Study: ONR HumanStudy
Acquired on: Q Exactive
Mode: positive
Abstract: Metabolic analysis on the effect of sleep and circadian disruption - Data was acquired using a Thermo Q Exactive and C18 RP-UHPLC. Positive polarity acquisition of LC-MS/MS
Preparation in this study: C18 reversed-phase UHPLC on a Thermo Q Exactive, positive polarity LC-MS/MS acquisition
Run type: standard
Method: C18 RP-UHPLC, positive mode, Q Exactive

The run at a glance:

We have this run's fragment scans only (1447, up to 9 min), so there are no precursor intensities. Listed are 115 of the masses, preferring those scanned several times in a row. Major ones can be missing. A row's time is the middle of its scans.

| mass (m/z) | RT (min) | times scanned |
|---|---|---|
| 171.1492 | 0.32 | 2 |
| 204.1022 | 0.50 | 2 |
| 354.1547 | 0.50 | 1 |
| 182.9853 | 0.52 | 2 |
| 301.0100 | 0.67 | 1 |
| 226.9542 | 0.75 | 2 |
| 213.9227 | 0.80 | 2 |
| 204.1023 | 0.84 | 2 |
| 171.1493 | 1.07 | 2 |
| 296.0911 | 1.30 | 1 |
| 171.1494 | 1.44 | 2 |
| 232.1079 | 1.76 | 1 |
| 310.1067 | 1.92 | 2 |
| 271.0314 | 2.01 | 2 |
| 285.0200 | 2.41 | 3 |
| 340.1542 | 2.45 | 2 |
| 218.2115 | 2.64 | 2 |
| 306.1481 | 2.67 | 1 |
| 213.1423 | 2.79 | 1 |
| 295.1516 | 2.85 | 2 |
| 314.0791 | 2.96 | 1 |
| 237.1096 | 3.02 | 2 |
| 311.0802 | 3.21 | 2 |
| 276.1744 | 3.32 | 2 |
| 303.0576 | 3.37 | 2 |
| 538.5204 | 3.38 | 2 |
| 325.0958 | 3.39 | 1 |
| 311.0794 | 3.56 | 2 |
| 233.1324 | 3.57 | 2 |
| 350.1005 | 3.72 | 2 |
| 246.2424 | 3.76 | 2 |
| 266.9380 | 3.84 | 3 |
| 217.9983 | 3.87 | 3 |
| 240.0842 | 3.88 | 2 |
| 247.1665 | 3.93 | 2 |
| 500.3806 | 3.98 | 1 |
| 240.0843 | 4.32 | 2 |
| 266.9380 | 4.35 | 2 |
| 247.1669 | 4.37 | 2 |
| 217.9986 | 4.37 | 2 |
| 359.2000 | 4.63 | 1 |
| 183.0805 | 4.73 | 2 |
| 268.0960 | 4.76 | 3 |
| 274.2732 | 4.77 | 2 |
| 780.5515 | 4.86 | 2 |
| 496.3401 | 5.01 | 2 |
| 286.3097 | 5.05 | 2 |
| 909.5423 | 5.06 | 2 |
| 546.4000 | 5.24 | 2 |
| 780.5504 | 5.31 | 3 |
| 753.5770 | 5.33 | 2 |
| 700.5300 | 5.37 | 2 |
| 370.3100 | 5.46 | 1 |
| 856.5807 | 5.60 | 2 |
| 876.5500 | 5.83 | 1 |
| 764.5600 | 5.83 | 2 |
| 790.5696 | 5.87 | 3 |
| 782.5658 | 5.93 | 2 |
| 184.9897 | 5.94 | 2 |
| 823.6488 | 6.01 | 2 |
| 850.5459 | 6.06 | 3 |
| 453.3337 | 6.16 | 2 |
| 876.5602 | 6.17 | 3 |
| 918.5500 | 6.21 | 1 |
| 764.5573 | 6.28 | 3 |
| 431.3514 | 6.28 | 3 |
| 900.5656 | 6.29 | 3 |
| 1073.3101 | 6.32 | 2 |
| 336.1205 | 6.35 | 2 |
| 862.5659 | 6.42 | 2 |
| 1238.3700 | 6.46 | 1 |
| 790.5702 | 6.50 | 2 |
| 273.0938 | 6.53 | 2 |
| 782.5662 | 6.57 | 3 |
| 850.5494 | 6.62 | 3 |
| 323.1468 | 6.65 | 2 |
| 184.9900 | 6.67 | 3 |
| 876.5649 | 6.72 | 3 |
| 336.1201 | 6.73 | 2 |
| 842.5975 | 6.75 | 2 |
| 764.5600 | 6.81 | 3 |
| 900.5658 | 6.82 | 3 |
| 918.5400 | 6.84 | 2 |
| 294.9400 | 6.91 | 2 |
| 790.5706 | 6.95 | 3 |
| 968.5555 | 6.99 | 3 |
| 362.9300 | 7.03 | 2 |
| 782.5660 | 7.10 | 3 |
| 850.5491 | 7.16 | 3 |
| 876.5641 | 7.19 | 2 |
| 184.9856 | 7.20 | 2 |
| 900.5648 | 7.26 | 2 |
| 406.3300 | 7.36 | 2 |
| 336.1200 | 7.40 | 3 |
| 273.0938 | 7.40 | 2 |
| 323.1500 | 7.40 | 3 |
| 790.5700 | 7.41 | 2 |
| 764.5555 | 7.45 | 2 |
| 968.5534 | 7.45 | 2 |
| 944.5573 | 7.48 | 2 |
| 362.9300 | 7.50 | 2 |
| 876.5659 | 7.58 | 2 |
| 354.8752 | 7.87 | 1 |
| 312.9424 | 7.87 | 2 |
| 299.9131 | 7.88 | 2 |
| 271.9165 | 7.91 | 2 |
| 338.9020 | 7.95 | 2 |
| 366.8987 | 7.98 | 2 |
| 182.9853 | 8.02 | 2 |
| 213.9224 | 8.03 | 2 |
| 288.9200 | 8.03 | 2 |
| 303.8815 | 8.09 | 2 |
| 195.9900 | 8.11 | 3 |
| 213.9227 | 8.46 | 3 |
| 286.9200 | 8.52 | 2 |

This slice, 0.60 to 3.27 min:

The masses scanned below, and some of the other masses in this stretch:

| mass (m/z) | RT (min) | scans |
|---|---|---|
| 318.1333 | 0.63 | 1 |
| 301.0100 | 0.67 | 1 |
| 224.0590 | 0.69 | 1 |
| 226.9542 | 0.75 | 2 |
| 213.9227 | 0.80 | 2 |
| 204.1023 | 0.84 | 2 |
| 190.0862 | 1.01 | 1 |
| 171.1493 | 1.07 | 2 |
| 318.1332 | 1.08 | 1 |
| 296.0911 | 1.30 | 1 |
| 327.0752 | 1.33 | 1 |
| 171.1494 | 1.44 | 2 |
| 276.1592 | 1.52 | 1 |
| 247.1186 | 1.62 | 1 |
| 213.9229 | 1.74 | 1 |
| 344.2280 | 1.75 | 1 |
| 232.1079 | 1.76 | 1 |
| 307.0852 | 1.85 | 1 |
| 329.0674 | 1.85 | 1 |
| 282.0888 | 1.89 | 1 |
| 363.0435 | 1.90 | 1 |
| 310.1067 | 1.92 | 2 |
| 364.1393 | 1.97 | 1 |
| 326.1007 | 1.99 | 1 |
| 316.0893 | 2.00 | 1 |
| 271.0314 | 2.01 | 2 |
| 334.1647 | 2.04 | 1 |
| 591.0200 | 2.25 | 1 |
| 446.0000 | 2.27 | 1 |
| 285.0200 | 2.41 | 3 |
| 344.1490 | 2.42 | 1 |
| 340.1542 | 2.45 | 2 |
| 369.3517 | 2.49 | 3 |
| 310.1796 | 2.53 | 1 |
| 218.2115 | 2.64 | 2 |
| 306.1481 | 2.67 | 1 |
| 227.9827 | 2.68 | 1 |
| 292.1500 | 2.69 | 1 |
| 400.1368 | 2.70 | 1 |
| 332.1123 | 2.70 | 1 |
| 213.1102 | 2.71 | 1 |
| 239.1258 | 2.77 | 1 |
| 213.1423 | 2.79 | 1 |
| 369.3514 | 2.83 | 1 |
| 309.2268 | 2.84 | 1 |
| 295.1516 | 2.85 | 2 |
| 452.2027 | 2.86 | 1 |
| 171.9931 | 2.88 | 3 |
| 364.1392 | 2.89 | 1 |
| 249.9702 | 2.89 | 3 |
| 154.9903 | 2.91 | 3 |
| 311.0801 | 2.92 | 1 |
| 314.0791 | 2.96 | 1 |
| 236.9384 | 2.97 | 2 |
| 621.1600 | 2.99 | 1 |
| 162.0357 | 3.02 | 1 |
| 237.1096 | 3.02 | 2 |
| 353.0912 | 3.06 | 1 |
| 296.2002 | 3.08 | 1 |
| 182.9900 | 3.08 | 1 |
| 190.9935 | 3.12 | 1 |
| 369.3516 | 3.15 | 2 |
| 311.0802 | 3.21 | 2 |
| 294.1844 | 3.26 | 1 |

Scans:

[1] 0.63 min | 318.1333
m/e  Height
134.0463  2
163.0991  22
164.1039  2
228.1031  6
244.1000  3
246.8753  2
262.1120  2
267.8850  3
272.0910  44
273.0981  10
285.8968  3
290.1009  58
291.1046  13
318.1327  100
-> Ion C17H20NO5+, likely [M+H]+ of C17H19NO5; structure open.
Annotated peaks: 163.0991 = C10H13NO+•; 228.1031 = C14H14NO2+ (C3H6O3 lost); 272.0910 = C15H14NO4+ (C2H6O lost); 273.0981 = C15H15NO4+•; 290.1009 = C15H16NO5+ (C2H4 lost); 318.1327 = C17H20NO5+ precursor

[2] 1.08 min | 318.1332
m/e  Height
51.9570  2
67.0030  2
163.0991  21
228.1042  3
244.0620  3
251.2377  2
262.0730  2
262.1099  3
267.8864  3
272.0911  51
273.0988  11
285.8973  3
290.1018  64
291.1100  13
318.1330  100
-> Ion C17H20NO5+, likely [M+H]+ of C17H19NO5; structure open.
Annotated peaks: 163.0991 = C10H13NO+•; 244.0620 = C13H10NO4+ (C4H10O lost); 272.0911 = C15H14NO4+ (C2H6O lost); 273.0988 = C15H15NO4+•; 290.1018 = C15H16NO5+ (C2H4 lost); 291.1100 = C15H17NO5+•; 318.1330 = C17H20NO5+ precursor

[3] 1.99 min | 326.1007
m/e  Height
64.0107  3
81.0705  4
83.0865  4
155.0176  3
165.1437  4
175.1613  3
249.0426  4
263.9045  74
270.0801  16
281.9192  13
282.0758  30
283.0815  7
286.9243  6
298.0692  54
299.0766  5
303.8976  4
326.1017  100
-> Mass differences fit C2H4 to 298.0692. Formula: undetermined. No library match.

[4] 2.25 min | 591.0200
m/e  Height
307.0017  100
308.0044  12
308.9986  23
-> Composition C20H18Cl2N8NaO4S2+; not identified further.

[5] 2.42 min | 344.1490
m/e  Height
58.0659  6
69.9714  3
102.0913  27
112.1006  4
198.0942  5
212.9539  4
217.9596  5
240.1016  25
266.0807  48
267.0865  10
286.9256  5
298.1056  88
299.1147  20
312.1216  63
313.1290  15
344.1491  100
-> Composition C19H22NO5+; not identified further.
Annotated peaks: 58.0659 = C3H8N+; 102.0913 = C5H12NO+; 240.1016 = C15H14NO2+; 266.0807 = C16H12NO3+; 298.1056 = C17H16NO4+ (C2H6O lost); 299.1147 = C17H17NO4+•; 312.1216 = C18H18NO4+ (CH4O lost); 313.1290 = C18H19NO4+•; 344.1491 = C19H22NO5+ precursor

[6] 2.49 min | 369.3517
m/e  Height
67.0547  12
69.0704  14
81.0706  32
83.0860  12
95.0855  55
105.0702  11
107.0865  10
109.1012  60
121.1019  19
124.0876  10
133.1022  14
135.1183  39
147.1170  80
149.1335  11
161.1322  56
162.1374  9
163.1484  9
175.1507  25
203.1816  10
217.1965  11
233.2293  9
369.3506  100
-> Composition C27H45+; not identified further. Likely class: Steroids and steroid derivatives.
Annotated peaks: 67.0547 = C5H7+; 69.0704 = C5H9+; 81.0706 = C6H9+; 83.0860 = C6H11+; 95.0855 = C7H11+; 105.0702 = C8H9+; 107.0865 = C8H11+; 109.1012 = C8H13+; 121.1019 = C9H13+; 133.1022 = C10H13+; 147.1170 = C11H15+; 149.1335 = C11H17+; 161.1322 = C12H17+; 163.1484 = C12H19+; 217.1965 = C16H25+; 369.3506 = C27H45+ precursor

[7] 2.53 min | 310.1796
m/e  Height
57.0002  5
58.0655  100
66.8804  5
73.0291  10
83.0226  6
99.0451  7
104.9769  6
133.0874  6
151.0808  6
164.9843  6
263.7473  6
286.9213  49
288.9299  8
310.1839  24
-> Composition C20H24NO2+; not identified further.
Annotated peaks: 58.0655 = C3H8N+; 73.0291 = C3H5O2+; 99.0451 = C5H7O2+; 310.1839 = C20H24NO2+ precursor

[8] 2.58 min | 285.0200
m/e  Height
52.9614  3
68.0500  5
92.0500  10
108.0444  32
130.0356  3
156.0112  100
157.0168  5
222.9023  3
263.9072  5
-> [M+H]+ of C10H9ClN4O2S: Sulfachloropyridazine, Nc1ccc(S(=O)(=O)Nc2ccc(Cl)nn2)cc1. Likely class: Benzene and substituted derivatives.
Annotated peaks: 68.0500 = C4H6N+; 92.0500 = C6H6N+; 108.0444 = C6H6NO+; 156.0112 = C6H6NO2S+
Ranked candidates for C10H9ClN4O2S [M+H]+: 90% Sulfachloropyridazine, Nc1ccc(S(=O)(=O)Nc2ccc(Cl)nn2)cc1; 4% Sulfaclozine, Nc1ccc(S(=O)(=O)Nc2cncc(Cl)n2)cc1; 6% not listed

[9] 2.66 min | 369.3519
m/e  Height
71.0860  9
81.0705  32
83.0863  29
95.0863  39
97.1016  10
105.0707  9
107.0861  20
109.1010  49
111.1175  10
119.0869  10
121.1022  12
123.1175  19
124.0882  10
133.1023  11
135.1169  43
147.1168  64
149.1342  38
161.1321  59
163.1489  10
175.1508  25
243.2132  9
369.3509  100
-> Composition C27H45+; not identified further.
Annotated peaks: 71.0860 = C5H11+; 81.0705 = C6H9+; 83.0863 = C6H11+; 95.0863 = C7H11+; 97.1016 = C7H13+; 105.0707 = C8H9+; 107.0861 = C8H11+; 109.1010 = C8H13+; 111.1175 = C8H15+; 121.1022 = C9H13+; 123.1175 = C9H15+; 133.1023 = C10H13+; 135.1169 = C10H15+; 147.1168 = C11H15+; 161.1321 = C12H17+; 163.1489 = C12H19+; 369.3509 = C27H45+ precursor

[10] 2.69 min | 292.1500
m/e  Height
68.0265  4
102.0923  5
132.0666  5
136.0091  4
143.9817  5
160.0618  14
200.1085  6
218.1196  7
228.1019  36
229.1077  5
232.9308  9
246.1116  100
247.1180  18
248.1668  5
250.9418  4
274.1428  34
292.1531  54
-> Formula: undetermined. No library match.

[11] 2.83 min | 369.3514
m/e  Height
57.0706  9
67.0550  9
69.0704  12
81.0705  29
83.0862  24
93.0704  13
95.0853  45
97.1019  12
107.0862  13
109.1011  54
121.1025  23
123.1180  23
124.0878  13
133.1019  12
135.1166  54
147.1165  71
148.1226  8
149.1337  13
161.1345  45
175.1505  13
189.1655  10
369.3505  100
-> Composition C27H45+; not identified further.
Annotated peaks: 57.0706 = C4H9+; 67.0550 = C5H7+; 69.0704 = C5H9+; 81.0705 = C6H9+; 83.0862 = C6H11+; 93.0704 = C7H9+; 95.0853 = C7H11+; 97.1019 = C7H13+; 107.0862 = C8H11+; 109.1011 = C8H13+; 133.1019 = C10H13+; 135.1166 = C10H15+; 147.1165 = C11H15+; 369.3505 = C27H45+ precursor

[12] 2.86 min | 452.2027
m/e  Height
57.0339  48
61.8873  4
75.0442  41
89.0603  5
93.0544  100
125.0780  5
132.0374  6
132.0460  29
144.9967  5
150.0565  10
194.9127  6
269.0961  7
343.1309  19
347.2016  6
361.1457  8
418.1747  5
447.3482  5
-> Ion C21H30N3O8+, likely [M+NH4]+ of C21H26N2O8; structure open.
Annotated peaks: 57.0339 = C3H5O+; 75.0442 = C3H7O2+; 89.0603 = C4H9O2+; 93.0544 = C3H9O3+; 343.1309 = C18H19N2O5+
Ranked candidates for C21H26N2O8 [M+NH4]+: 21% O=C(Nc1ccc(Cc2ccc(NC(=O)OCC(O)CO)cc2)cc1)OCC(O)CO (in silico); 6% O=C(Nc1ccc(Cc2ccc(NC(=O)OC(CO)CO)cc2)cc1)OC(CO)CO; 73% not listed

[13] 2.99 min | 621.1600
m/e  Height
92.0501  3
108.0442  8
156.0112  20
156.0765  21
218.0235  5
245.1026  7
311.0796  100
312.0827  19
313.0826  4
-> Composition C24H29N8O8S2+; not identified further.
Annotated peaks: 108.0442 = C6H6NO+; 156.0112 = C6H6NO2S+; 156.0765 = C6H10N3O2+

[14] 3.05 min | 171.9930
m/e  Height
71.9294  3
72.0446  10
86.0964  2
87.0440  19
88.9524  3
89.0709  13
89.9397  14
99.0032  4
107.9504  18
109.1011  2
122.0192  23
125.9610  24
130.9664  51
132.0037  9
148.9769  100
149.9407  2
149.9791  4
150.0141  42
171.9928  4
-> Likely inorganic or metal-containing ion.

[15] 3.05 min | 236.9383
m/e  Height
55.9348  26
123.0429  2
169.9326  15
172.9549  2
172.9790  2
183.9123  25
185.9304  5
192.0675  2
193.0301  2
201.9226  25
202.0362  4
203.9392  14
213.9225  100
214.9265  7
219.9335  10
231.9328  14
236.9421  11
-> Likely inorganic or metal-containing ion.

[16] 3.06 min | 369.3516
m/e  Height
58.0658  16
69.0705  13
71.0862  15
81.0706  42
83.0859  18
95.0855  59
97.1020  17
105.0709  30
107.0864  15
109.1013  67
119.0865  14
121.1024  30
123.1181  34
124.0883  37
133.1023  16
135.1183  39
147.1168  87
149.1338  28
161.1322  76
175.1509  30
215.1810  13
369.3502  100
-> Composition C27H45+; not identified further. Likely class: Steroids and steroid derivatives.
Annotated peaks: 69.0705 = C5H9+; 71.0862 = C5H11+; 81.0706 = C6H9+; 83.0859 = C6H11+; 95.0855 = C7H11+; 97.1020 = C7H13+; 105.0709 = C8H9+; 107.0864 = C8H11+; 109.1013 = C8H13+; 119.0865 = C9H11+; 133.1023 = C10H13+; 147.1168 = C11H15+; 161.1322 = C12H17+; 369.3502 = C27H45+ precursor

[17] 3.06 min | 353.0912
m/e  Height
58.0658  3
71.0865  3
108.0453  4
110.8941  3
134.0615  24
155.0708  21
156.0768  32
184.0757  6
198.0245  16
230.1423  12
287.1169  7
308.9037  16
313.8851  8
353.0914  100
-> Tentatively COc1cc(NS(=O)(=O)c2ccc(NC(C)=O)cc2)nc(OC)n1 or a related isomer (C14H16N4O5S, [M+H]+). This scan alone may not settle the call.
Annotated peaks: 58.0658 = C3H8N+; 71.0865 = C5H11+; 108.0453 = C6H6NO+; 155.0708 = C8H11O3+; 156.0768 = C6H10N3O2+; 198.0245 = C11H6N2S+•; 353.0914 = C14H17N4O5S+ precursor
Ranked candidates: 29% COc1cc(NS(=O)(=O)c2ccc(NC(C)=O)cc2)nc(OC)n1 as [M+H]+; 11% N4-Acetylsulfadimethoxine, COc1cc(OC)nc(NS(=O)(=O)c2ccc(NC(C)=O)cc2)n1 as [M+H]+; 6% sulfanitran, CC(=O)Nc1ccc(S(=O)(=O)Nc2ccc([N+](=O)[O-])cc2)cc1 as [M+NH4]+; 5% N4-Acetylsulfadoxine, COc1ncnc(NS(=O)(=O)c2ccc(NC(C)=O)cc2)c1OC as [M+H]+; 49% not listed

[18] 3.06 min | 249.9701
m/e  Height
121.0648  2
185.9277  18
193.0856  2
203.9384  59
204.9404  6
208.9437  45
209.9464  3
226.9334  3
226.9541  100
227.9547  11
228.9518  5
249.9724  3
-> Likely inorganic or metal-containing ion.

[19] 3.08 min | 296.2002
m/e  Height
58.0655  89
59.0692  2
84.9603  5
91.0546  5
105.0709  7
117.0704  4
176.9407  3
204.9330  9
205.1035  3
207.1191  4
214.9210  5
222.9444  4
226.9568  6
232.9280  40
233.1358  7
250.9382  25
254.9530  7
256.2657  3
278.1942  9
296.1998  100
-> Formula: undetermined. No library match.

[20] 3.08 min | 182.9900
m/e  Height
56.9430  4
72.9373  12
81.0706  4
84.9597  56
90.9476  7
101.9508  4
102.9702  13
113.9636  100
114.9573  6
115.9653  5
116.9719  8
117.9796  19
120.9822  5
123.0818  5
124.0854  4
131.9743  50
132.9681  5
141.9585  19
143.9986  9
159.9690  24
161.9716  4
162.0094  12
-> Likely inorganic or metal-containing ion.

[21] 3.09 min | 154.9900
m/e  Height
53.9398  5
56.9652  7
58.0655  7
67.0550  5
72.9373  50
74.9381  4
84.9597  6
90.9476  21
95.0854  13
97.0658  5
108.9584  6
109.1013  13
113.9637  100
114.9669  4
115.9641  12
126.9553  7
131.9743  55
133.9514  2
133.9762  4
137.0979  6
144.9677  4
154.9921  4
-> Likely inorganic or metal-containing ion.

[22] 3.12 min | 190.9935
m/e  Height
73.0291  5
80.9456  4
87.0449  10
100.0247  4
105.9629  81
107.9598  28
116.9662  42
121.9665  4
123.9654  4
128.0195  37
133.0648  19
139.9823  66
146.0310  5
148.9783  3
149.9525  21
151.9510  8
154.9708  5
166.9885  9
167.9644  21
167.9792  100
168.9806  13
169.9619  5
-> Likely inorganic or metal-containing ion.

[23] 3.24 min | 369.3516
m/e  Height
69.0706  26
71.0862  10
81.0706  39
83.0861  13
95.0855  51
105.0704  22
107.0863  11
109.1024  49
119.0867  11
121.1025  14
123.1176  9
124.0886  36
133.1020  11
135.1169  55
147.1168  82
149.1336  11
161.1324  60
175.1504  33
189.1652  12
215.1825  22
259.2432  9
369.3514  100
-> Composition C27H45+; not identified further.
Annotated peaks: 69.0706 = C5H9+; 71.0862 = C5H11+; 81.0706 = C6H9+; 83.0861 = C6H11+; 95.0855 = C7H11+; 105.0704 = C8H9+; 107.0863 = C8H11+; 123.1176 = C9H15+; 133.1020 = C10H13+; 135.1169 = C10H15+; 147.1168 = C11H15+; 161.1324 = C12H17+; 259.2432 = C19H31+; 369.3514 = C27H45+ precursor

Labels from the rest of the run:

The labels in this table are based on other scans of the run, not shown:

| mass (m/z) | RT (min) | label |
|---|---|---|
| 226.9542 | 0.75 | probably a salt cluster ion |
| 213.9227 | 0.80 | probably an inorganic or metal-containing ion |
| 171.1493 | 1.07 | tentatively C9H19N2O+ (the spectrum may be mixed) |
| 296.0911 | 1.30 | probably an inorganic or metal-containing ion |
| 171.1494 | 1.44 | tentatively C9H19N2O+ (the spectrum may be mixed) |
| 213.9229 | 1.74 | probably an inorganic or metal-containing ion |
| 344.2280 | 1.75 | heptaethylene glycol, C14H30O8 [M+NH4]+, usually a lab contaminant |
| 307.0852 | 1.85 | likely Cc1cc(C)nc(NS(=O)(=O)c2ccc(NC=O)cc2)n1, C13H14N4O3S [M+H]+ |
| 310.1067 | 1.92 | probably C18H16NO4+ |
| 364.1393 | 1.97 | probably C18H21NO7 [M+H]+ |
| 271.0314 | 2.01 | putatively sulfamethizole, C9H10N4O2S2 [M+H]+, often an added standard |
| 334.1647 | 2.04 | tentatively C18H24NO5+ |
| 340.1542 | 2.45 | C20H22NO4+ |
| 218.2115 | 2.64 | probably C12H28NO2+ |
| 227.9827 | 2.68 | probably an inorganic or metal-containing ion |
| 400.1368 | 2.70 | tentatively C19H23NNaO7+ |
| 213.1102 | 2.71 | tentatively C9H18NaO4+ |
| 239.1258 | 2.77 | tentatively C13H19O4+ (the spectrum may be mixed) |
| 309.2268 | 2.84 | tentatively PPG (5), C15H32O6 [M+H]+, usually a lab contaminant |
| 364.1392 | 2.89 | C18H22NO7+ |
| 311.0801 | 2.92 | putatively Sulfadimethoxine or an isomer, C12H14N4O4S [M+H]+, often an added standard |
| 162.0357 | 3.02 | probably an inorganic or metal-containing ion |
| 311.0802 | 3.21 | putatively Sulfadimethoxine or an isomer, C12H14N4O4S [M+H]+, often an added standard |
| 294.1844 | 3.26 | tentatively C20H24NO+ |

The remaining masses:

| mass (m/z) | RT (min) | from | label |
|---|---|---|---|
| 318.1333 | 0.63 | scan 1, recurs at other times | probably C17H19NO5 [M+H]+ (perhaps background, or a peak's tail) |
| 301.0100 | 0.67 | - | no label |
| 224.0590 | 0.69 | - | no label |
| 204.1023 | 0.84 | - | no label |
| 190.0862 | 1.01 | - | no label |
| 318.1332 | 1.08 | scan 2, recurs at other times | probably C17H19NO5 [M+H]+ (perhaps background, or a peak's tail) |
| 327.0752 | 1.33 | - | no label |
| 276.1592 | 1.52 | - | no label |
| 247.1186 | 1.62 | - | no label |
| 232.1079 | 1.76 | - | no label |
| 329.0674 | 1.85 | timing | probably [M+Na]+ of the molecule that gives 307.0852 (likely Cc1cc(C)nc(NS(=O)(=O)c2ccc(NC=O)cc2)n1) |
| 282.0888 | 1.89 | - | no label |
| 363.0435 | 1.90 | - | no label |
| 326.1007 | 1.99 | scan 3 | no label |
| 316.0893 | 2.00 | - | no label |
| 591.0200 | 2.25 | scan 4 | C20H18Cl2N8NaO4S2+ |
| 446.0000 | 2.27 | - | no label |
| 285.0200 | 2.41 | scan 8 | Sulfachloropyridazine, C10H9ClN4O2S [M+H]+, often an added standard |
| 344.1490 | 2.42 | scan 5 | C19H22NO5+ |
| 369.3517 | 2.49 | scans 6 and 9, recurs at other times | C27H45+ (perhaps background, or a peak's tail) |
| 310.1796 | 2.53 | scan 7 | C20H24NO2+ |
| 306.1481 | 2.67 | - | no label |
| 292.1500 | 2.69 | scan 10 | no label |
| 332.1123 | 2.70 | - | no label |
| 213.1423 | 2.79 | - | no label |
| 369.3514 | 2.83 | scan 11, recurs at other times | C27H45+ (perhaps background, or a peak's tail) |
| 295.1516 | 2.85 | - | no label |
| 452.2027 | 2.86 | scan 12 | probably C21H26N2O8 [M+NH4]+ |
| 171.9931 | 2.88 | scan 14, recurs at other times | probably an inorganic or metal-containing ion (perhaps background, or a peak's tail) |
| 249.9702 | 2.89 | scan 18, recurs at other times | probably an inorganic or metal-containing ion (perhaps background, or a peak's tail) |
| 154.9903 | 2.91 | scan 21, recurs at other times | probably an inorganic or metal-containing ion (perhaps background, or a peak's tail) |
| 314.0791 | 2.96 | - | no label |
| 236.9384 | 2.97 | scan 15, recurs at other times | probably an inorganic or metal-containing ion (perhaps background, or a peak's tail) |
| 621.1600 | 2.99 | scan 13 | C24H29N8O8S2+ |
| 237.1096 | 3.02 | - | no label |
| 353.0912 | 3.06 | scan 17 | tentatively COc1cc(NS(=O)(=O)c2ccc(NC(C)=O)cc2)nc(OC)n1 or an isomer, C14H16N4O5S [M+H]+, often an added standard |
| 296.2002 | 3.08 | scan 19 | no label |
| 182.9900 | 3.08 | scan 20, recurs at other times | probably an inorganic or metal-containing ion (perhaps background, or a peak's tail) |
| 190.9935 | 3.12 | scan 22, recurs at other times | probably an inorganic or metal-containing ion (perhaps background, or a peak's tail) |
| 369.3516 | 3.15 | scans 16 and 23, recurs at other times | C27H45+ (perhaps background, or a peak's tail) |

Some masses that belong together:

- At 1.85 min, 2 masses probably come from one molecule, likely Cc1cc(C)nc(NS(=O)(=O)c2ccc(NC=O)cc2)n1 (C13H14N4O3S): 307.0852 [M+H]+ and 329.0674 [M+Na]+.